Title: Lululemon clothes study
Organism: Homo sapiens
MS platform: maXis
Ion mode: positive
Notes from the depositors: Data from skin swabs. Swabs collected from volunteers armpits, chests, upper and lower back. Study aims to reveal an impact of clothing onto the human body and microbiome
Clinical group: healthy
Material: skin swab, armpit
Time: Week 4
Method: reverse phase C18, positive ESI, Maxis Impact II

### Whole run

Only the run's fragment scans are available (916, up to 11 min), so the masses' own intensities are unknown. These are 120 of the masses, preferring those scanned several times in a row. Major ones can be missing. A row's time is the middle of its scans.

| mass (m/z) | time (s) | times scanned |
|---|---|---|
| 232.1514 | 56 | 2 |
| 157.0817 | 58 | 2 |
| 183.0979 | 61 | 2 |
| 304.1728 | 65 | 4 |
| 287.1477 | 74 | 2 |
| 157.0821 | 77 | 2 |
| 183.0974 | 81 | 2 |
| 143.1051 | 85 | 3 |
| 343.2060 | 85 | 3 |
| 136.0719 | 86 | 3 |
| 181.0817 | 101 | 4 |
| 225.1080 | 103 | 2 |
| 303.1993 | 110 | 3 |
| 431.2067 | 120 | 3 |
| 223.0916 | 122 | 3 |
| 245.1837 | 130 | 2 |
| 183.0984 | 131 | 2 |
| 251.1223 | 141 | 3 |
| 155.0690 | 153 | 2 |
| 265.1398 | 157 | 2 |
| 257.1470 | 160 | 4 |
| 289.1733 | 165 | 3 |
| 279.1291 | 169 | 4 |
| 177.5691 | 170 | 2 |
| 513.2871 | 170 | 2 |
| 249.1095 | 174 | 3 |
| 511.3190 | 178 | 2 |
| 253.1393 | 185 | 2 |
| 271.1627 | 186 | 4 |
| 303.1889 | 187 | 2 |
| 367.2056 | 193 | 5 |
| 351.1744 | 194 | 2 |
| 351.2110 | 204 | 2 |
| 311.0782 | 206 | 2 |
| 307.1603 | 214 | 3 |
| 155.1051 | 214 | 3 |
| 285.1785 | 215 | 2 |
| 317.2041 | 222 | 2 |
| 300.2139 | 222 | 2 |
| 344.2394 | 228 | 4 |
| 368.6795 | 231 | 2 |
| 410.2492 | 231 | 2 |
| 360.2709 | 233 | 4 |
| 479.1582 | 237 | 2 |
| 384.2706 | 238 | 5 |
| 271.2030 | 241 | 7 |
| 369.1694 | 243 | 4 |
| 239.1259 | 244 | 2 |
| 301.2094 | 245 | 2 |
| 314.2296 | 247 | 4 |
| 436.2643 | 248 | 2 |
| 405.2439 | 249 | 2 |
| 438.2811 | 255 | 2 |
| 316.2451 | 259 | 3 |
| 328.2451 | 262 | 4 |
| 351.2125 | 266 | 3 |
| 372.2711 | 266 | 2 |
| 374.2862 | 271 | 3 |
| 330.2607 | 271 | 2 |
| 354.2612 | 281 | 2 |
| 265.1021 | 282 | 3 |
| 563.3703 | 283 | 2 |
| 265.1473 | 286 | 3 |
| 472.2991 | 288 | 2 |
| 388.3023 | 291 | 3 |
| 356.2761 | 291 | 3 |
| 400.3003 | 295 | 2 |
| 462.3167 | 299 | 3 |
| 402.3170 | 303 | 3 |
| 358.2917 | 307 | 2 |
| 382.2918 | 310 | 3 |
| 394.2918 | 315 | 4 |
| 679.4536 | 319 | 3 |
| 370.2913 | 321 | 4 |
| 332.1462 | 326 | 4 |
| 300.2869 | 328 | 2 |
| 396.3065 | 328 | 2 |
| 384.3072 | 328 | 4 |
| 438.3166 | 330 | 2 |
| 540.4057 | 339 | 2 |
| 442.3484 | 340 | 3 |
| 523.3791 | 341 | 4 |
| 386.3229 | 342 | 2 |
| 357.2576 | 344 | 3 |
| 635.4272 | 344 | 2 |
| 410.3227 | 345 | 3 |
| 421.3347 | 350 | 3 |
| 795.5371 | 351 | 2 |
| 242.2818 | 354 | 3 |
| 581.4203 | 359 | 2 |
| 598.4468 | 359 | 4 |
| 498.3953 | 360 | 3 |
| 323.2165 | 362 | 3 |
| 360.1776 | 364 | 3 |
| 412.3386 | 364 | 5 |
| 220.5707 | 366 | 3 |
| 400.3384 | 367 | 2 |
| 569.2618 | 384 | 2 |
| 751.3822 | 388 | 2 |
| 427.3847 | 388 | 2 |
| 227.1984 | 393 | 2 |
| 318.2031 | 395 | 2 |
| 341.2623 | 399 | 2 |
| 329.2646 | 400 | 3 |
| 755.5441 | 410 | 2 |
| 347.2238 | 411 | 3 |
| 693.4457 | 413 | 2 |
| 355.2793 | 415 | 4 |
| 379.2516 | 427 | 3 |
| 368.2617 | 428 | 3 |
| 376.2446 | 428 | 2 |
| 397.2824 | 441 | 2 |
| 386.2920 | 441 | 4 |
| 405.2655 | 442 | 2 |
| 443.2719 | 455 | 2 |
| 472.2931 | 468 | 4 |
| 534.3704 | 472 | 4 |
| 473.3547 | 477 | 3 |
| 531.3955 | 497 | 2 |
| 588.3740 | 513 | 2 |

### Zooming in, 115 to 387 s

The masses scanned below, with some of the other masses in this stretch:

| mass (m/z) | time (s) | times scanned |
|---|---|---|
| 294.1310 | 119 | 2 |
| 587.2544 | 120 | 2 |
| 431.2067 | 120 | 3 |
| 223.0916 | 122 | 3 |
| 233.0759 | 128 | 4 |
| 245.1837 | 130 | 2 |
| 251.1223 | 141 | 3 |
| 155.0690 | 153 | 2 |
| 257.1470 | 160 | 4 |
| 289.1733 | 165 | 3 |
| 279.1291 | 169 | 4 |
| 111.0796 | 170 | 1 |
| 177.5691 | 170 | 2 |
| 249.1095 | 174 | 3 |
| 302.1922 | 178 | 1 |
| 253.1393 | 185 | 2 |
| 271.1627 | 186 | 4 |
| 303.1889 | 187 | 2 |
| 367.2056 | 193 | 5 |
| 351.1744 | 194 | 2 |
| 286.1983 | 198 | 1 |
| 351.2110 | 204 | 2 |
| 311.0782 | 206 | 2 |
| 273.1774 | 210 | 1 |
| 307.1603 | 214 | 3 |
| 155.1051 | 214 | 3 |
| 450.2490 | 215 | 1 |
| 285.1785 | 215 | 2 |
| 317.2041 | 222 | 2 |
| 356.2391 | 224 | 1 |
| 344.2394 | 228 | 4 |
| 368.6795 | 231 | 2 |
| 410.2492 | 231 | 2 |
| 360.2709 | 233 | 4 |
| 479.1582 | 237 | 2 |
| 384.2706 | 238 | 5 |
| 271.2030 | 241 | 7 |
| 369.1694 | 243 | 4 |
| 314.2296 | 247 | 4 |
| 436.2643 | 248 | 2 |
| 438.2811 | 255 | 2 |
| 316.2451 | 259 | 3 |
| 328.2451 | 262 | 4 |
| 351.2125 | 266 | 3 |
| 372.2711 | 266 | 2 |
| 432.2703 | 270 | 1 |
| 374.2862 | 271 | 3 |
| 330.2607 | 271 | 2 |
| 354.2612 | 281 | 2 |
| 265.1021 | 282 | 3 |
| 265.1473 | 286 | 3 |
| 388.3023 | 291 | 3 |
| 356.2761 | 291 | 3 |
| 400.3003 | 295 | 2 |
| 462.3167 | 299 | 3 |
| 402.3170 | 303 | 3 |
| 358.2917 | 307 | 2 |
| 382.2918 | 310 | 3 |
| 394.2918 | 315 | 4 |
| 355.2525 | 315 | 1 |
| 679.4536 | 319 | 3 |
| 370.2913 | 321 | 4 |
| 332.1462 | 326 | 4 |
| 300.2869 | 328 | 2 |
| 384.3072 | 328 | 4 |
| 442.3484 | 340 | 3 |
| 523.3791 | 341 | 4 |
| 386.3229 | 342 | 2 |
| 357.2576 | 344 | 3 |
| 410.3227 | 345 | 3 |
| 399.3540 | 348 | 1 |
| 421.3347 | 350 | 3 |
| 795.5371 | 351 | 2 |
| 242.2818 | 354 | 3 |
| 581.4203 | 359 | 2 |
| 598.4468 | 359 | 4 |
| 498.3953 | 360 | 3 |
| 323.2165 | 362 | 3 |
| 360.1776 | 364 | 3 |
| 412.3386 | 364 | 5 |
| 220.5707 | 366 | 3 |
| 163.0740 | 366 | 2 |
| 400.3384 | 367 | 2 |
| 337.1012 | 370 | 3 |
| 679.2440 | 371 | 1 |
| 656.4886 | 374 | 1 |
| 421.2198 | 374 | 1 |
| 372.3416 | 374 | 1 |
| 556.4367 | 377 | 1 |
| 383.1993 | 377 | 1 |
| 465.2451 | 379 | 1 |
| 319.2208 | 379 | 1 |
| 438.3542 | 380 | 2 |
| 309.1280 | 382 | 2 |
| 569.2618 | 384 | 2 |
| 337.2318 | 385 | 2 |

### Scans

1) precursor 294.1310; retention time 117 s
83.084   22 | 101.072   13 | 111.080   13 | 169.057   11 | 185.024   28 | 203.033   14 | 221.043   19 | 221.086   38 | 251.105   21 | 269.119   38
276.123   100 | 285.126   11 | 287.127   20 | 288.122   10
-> Precursor loses H2O to 276.123. Tentative composition C15H20NO5+. A better scan would help confirm this. Some main peaks are unassigned, so the spectrum may be mixed.

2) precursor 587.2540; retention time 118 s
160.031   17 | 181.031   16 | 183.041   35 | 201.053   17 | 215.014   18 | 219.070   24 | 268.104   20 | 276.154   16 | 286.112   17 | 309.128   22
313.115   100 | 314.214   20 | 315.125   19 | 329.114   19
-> Candidate ion formulas, none certain: C29H39N4O7S+, score 0.36. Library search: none.

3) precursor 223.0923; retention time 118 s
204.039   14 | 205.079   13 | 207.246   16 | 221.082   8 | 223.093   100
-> Tentative composition C10H16NaO4+. This ion alone may not settle the call.

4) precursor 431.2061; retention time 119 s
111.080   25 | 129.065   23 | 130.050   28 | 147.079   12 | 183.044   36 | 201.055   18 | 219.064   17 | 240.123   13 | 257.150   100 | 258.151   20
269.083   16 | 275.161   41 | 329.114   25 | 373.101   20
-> Formula: undetermined. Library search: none.

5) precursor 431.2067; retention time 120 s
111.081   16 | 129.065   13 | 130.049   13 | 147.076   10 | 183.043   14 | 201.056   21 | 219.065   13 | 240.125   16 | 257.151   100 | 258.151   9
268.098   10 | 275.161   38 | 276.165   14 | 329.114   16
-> Candidate ion formulas, none certain: C25H27N4O3+, score 0.11. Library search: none.

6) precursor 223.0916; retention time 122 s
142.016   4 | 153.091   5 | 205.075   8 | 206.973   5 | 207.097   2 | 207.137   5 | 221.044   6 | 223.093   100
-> Tentative composition C10H16NaO4+. This ion alone may not settle the call.

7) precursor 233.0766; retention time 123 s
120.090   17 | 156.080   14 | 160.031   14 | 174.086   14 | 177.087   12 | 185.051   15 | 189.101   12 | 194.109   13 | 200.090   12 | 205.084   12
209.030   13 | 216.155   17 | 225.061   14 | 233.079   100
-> Tentative composition C11H14NaO4+. This ion alone may not settle the call.

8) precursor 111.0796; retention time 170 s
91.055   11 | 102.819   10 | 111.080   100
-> Ion formula C7H11O+; adduct and structure open. A better scan would help confirm this.

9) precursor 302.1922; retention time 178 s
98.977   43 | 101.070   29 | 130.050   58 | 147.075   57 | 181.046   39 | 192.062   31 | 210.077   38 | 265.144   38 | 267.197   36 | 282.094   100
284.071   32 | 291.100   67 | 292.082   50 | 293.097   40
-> Tentative composition C15H28NO5+. A better scan would help confirm this. Some main peaks are unassigned, so the spectrum may be mixed.

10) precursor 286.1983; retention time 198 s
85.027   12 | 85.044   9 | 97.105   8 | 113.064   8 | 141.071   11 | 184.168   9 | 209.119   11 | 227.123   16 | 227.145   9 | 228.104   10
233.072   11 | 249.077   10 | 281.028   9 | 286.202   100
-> Precursor loses C3H9N to 227.123. Tentative composition C15H28NO4+. A better scan would help confirm this.

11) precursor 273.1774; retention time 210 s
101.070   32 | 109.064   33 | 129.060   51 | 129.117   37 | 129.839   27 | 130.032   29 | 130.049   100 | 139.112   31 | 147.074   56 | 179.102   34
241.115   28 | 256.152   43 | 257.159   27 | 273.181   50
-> Precursor loses NH3 to 256.152. Tentative composition C13H25N2O4+. A better scan would help confirm this.

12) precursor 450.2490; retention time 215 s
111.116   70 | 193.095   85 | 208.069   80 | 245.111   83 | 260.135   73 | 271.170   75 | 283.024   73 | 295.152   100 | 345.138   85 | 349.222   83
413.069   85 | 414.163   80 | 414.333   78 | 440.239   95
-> Tentative composition C24H36NO7+. This ion alone may not settle the call. Some main peaks are unassigned, so the spectrum may be mixed.

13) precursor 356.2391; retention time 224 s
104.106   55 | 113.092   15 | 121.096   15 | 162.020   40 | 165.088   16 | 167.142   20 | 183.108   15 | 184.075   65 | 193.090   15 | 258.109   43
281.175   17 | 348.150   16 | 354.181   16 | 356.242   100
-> By mass alone: 104.106 C5H14NO+. Formula: undetermined. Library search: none.

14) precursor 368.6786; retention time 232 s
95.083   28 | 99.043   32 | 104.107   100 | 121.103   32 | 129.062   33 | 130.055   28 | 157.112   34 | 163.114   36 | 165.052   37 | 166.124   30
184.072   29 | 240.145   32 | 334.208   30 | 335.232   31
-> By mass alone: 121.103 C9H13+, 104.107 C5H14NO+. Formula: undetermined. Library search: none.

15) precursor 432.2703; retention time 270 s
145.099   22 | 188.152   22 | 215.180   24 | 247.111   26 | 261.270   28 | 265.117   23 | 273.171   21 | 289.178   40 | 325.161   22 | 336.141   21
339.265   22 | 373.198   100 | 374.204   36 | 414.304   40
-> Precursor loses C3H9N to 373.198. Formula: undetermined. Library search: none.

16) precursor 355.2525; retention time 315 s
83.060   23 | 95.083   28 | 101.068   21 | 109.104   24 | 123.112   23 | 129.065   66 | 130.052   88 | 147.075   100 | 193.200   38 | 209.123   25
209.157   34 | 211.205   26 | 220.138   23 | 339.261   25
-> Precursor loses C6H10O5 to 193.200. By mass alone: 147.075 C5H11N2O3+. Formula: undetermined. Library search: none.

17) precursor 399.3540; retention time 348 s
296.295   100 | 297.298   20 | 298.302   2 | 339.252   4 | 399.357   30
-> Likely pendecamaine, CCCCCCCCCCCCCCCC(=O)NCCC[N+](C)(C)CC(=O)[O-] or a close isomer (C23H46N2O3, [M+H]+). Estimated probability 0.80. Class: Carboxylic acids and derivatives.

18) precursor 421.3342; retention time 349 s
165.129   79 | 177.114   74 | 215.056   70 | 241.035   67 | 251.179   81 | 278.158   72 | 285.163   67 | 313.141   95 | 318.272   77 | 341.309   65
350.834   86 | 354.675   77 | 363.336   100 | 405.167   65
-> Comes out with scan 17, and together they fit one molecule, C23H46N2O3, as [M+H]+ there and [M+Na]+ here. The ion is then C23H46N2NaO3+.

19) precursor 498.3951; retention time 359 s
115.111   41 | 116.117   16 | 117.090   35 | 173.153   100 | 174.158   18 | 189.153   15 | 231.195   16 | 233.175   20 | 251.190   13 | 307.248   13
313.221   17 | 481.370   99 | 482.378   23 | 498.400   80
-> Precursor loses NH3 to 481.370. C25H56NO8+; most likely C25H52O8 as [M+NH4]+. No structure assigned. Estimated probability 0.91. Class: Organooxygen compounds. A better scan would help confirm this.
Ranked candidates for C25H52O8 [M+NH4]+:
  CCCCOCC(C)OCC(C)OCC(C)OCC(C)OCC(C)OCC(C)OCC(C)O 0.28
  CC(C)COC(C)COC(C)COC(C)COC(C)COC(C)COC(C)COC(C)CO 0.11
  CCCCCC(O)COC(C)COC(C)COC(C)COC(C)COC(C)COC(C)CO 0.09
  CCCCOC(C)COC(C)COC(C)COC(C)COC(C)COC(C)COC(C)CO 0.08
  CCC(C)OCC(C)OCC(C)OCC(C)OCC(C)OCC(C)OCC(C)OCC(C)O 0.05
  none of these 0.39

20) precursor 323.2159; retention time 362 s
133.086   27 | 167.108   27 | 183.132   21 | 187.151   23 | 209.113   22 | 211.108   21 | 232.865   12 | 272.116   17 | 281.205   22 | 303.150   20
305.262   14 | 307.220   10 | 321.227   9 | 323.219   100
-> Precursor loses C2H2O to 281.205. Tentative composition C17H32NaO4+. This ion alone may not settle the call.

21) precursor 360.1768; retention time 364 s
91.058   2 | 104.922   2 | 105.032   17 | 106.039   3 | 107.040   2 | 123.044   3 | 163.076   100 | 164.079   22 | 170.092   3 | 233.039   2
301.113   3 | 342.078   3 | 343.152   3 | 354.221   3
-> Ion formula C20H26NO5+; adduct and structure open. A better scan would help confirm this. Estimated probability 0.94.

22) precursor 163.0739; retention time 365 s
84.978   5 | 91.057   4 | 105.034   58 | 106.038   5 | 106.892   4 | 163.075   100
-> Ion formula C10H11O2+; adduct and structure open. A better scan would help confirm this. Estimated probability 0.93.
Ranked candidates:
  Allyl benzoate, C=CCOC(=O)c1ccccc1 as [M+H]+ 0.30
  Benzoylacetone, CC(=O)CC(=O)c1ccccc1 as [M+H]+ 0.09
  3-hydroxypropyl benzoate, O=C(OCCCO)c1ccccc1 as [M+H-H2O]+ 0.05
  none of these 0.56

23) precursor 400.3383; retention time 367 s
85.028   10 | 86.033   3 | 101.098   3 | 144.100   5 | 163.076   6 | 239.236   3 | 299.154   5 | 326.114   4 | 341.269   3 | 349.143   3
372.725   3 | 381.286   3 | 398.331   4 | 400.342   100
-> Precursor loses C3H9N to 341.269. Tentative composition C23H46NO4+. A better scan would help confirm this.

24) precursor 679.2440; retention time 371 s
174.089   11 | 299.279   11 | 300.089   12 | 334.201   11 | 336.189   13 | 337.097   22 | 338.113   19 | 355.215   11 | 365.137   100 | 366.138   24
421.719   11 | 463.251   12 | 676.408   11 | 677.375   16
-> Formula: undetermined. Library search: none.

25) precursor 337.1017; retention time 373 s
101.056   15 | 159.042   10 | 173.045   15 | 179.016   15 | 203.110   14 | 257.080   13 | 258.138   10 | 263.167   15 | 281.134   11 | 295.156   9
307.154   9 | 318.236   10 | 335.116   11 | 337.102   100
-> Tentative composition C18H18NaO5+. This ion alone may not settle the call.

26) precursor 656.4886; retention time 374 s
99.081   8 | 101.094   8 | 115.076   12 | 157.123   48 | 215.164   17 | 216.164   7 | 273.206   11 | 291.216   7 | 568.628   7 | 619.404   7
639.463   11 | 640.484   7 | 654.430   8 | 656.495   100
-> Precursor loses NH3 to 639.463. C33H70NO11+; most likely C33H66O11 as [M+NH4]+. No structure assigned. A better scan would help confirm this. Estimated probability 0.80.

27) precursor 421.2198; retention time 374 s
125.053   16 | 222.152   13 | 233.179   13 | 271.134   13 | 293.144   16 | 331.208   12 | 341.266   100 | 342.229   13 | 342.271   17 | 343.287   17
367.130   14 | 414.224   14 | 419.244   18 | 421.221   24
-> Precursor loses SO3 to 341.266. Tentative composition C18H38NaO7S+. A better scan would help confirm this.

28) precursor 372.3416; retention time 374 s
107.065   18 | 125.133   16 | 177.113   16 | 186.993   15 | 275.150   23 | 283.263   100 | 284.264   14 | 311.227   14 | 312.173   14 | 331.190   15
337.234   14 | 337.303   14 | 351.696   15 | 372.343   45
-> Precursor loses H2O + NH3 to 337.303. By mass alone: 125.133 C9H17+. Formula: undetermined. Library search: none.

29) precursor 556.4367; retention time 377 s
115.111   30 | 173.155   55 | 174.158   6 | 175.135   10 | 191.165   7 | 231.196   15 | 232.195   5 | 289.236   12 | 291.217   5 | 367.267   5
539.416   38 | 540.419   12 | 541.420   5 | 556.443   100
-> Tentative composition C28H62NO9+. This ion alone may not settle the call. Estimated probability 0.72.

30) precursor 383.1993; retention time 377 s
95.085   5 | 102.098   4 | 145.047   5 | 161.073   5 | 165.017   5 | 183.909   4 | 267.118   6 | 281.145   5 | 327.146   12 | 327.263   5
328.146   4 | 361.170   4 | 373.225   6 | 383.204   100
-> Tentative composition C18H32NaO7+. A better scan would help confirm this.

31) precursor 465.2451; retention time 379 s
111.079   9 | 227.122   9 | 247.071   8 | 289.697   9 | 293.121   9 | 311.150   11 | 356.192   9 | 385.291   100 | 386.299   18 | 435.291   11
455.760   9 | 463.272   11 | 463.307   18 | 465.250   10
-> Precursor loses SO3 to 385.291. Tentatively CCCCCCCCCCCCOCCOCCOCCOCCOS(=O)(=O)O or a related isomer (C20H42O8S, [M+Na]+). This ion alone may not settle the call. Estimated probability 0.50.

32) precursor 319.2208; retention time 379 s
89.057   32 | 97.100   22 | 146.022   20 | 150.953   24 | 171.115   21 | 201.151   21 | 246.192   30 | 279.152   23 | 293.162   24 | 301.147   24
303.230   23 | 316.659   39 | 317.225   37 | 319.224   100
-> Tentative composition C18H32NaO3+. This ion alone may not settle the call. Some main peaks are unassigned, so the spectrum may be mixed.

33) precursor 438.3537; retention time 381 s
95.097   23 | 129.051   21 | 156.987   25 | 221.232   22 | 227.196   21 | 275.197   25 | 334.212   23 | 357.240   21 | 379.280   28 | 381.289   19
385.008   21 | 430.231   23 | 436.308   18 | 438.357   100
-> Precursor loses C3H9N to 379.280. Tentative composition C26H48NO4+. A better scan would help confirm this. Some main peaks are unassigned, so the spectrum may be mixed.

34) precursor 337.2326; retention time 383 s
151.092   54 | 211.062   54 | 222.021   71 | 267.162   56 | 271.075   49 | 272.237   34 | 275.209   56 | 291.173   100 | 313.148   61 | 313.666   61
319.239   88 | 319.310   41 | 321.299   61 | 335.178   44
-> Tentative composition C18H34NaO4+. This ion alone may not settle the call.

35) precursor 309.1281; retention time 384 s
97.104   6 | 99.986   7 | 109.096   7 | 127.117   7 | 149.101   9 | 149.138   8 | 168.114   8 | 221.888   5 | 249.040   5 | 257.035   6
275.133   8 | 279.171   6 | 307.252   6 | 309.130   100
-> Tentative composition C14H22NaO6+. This ion alone may not settle the call.

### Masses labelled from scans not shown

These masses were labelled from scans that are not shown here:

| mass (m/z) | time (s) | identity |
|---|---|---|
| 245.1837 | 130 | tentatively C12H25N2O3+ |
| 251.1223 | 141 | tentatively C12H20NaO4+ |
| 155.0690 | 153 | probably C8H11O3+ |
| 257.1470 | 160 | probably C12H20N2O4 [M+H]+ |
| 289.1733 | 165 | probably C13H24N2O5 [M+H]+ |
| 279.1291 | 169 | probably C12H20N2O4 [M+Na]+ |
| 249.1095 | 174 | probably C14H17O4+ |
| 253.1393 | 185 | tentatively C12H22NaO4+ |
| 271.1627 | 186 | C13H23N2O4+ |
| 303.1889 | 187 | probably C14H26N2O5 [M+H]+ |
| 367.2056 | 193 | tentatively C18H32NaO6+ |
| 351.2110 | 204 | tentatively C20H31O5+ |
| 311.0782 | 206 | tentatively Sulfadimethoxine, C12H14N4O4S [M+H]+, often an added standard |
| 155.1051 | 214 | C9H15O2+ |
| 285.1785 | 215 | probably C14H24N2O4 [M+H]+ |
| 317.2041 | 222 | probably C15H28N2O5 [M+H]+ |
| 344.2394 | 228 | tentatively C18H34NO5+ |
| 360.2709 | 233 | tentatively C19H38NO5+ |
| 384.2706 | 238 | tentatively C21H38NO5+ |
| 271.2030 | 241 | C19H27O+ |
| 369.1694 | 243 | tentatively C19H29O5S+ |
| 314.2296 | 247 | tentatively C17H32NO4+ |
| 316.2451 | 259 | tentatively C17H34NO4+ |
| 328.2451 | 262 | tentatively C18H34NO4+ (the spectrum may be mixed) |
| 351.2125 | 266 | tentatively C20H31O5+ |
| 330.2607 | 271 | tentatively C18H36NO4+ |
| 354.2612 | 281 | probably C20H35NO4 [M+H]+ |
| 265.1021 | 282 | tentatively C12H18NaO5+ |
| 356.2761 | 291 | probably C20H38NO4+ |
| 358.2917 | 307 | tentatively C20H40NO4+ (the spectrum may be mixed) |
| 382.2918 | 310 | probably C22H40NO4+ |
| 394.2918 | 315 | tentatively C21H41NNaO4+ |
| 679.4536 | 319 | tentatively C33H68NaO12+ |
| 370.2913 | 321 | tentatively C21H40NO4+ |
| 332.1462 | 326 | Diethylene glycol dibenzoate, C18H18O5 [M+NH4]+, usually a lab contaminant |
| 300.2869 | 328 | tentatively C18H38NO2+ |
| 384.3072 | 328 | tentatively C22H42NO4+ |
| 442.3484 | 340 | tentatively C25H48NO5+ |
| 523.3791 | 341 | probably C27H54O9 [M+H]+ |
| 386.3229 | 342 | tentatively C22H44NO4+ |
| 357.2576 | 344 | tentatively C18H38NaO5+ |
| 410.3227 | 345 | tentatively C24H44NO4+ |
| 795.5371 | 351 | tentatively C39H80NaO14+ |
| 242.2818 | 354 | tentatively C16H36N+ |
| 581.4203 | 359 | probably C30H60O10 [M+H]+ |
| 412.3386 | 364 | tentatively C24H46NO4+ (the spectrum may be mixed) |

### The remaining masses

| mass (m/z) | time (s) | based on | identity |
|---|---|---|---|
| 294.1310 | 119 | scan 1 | tentatively C15H20NO5+ (the spectrum may be mixed) |
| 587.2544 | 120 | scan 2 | unknown |
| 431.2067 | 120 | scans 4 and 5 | unknown |
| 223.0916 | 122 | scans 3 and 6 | tentatively C10H16NaO4+ |
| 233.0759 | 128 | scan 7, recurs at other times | tentatively C11H14NaO4+ (perhaps background, or a peak's tail) |
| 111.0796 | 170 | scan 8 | probably C7H11O+ |
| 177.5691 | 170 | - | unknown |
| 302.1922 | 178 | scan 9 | tentatively C15H28NO5+ (the spectrum may be mixed) |
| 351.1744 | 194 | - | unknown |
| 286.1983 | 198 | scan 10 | tentatively C15H28NO4+ |
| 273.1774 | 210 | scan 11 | tentatively C13H25N2O4+ |
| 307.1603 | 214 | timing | probably [M+Na]+ of the molecule that gives 285.1785 (C14H24N2O4) |
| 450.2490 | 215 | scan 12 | tentatively C24H36NO7+ (the spectrum may be mixed) |
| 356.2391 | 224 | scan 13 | unknown |
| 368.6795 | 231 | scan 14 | unknown |
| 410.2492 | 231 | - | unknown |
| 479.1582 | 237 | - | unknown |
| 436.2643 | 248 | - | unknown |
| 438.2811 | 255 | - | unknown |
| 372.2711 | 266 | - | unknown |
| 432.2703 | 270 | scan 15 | unknown |
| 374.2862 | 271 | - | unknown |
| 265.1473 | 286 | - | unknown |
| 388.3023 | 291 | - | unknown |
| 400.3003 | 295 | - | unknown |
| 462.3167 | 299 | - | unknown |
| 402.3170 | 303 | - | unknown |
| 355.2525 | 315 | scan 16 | unknown |
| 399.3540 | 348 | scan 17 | likely pendecamaine or an isomer, C23H46N2O3 [M+H]+, usually a lab contaminant |
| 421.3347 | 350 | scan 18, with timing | probably [M+Na]+ of the molecule that gives 399.3540 (likely pendecamaine or an isomer), usually a lab contaminant |
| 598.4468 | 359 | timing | probably [M+NH4]+ of the molecule that gives 581.4203 (C30H60O10) |
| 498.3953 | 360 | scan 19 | probably C25H52O8 [M+NH4]+ |
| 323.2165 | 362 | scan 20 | tentatively C17H32NaO4+ |
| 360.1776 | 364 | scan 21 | probably C20H26NO5+ |
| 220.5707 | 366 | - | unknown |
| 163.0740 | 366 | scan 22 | probably C10H11O2+ |
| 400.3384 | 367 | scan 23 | tentatively C23H46NO4+ |
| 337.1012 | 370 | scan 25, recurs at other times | tentatively C18H18NaO5+ (perhaps background, or a peak's tail) |
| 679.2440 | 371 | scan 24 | unknown |
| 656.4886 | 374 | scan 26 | probably C33H66O11 [M+NH4]+ |
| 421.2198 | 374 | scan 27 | tentatively C18H38NaO7S+ |
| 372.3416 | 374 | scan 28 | unknown |
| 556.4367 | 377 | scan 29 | tentatively C28H62NO9+ |
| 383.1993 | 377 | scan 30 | tentatively C18H32NaO7+ |
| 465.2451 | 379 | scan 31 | tentatively CCCCCCCCCCCCOCCOCCOCCOCCOS(=O)(=O)O or an isomer, C20H42O8S [M+Na]+, usually a lab contaminant |
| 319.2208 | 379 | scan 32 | tentatively C18H32NaO3+ (the spectrum may be mixed) |
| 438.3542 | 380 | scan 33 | tentatively C26H48NO4+ (the spectrum may be mixed) |
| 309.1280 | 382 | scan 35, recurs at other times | tentatively C14H22NaO6+ (perhaps background, or a peak's tail) |
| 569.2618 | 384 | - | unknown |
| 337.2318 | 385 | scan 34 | tentatively C18H34NaO4+ |

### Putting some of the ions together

- At 215 s, 2 masses probably come from one molecule, C14H24N2O4: 285.1785 [M+H]+ and 307.1603 [M+Na]+.
- At 348 s, 2 masses probably come from one molecule, likely pendecamaine or an isomer (C23H46N2O3), usually a lab contaminant: 399.3540 [M+H]+ and 421.3347 [M+Na]+.
- At 359 s, 2 masses probably come from one molecule, C30H60O10: 581.4203 [M+H]+ and 598.4468 [M+NH4]+.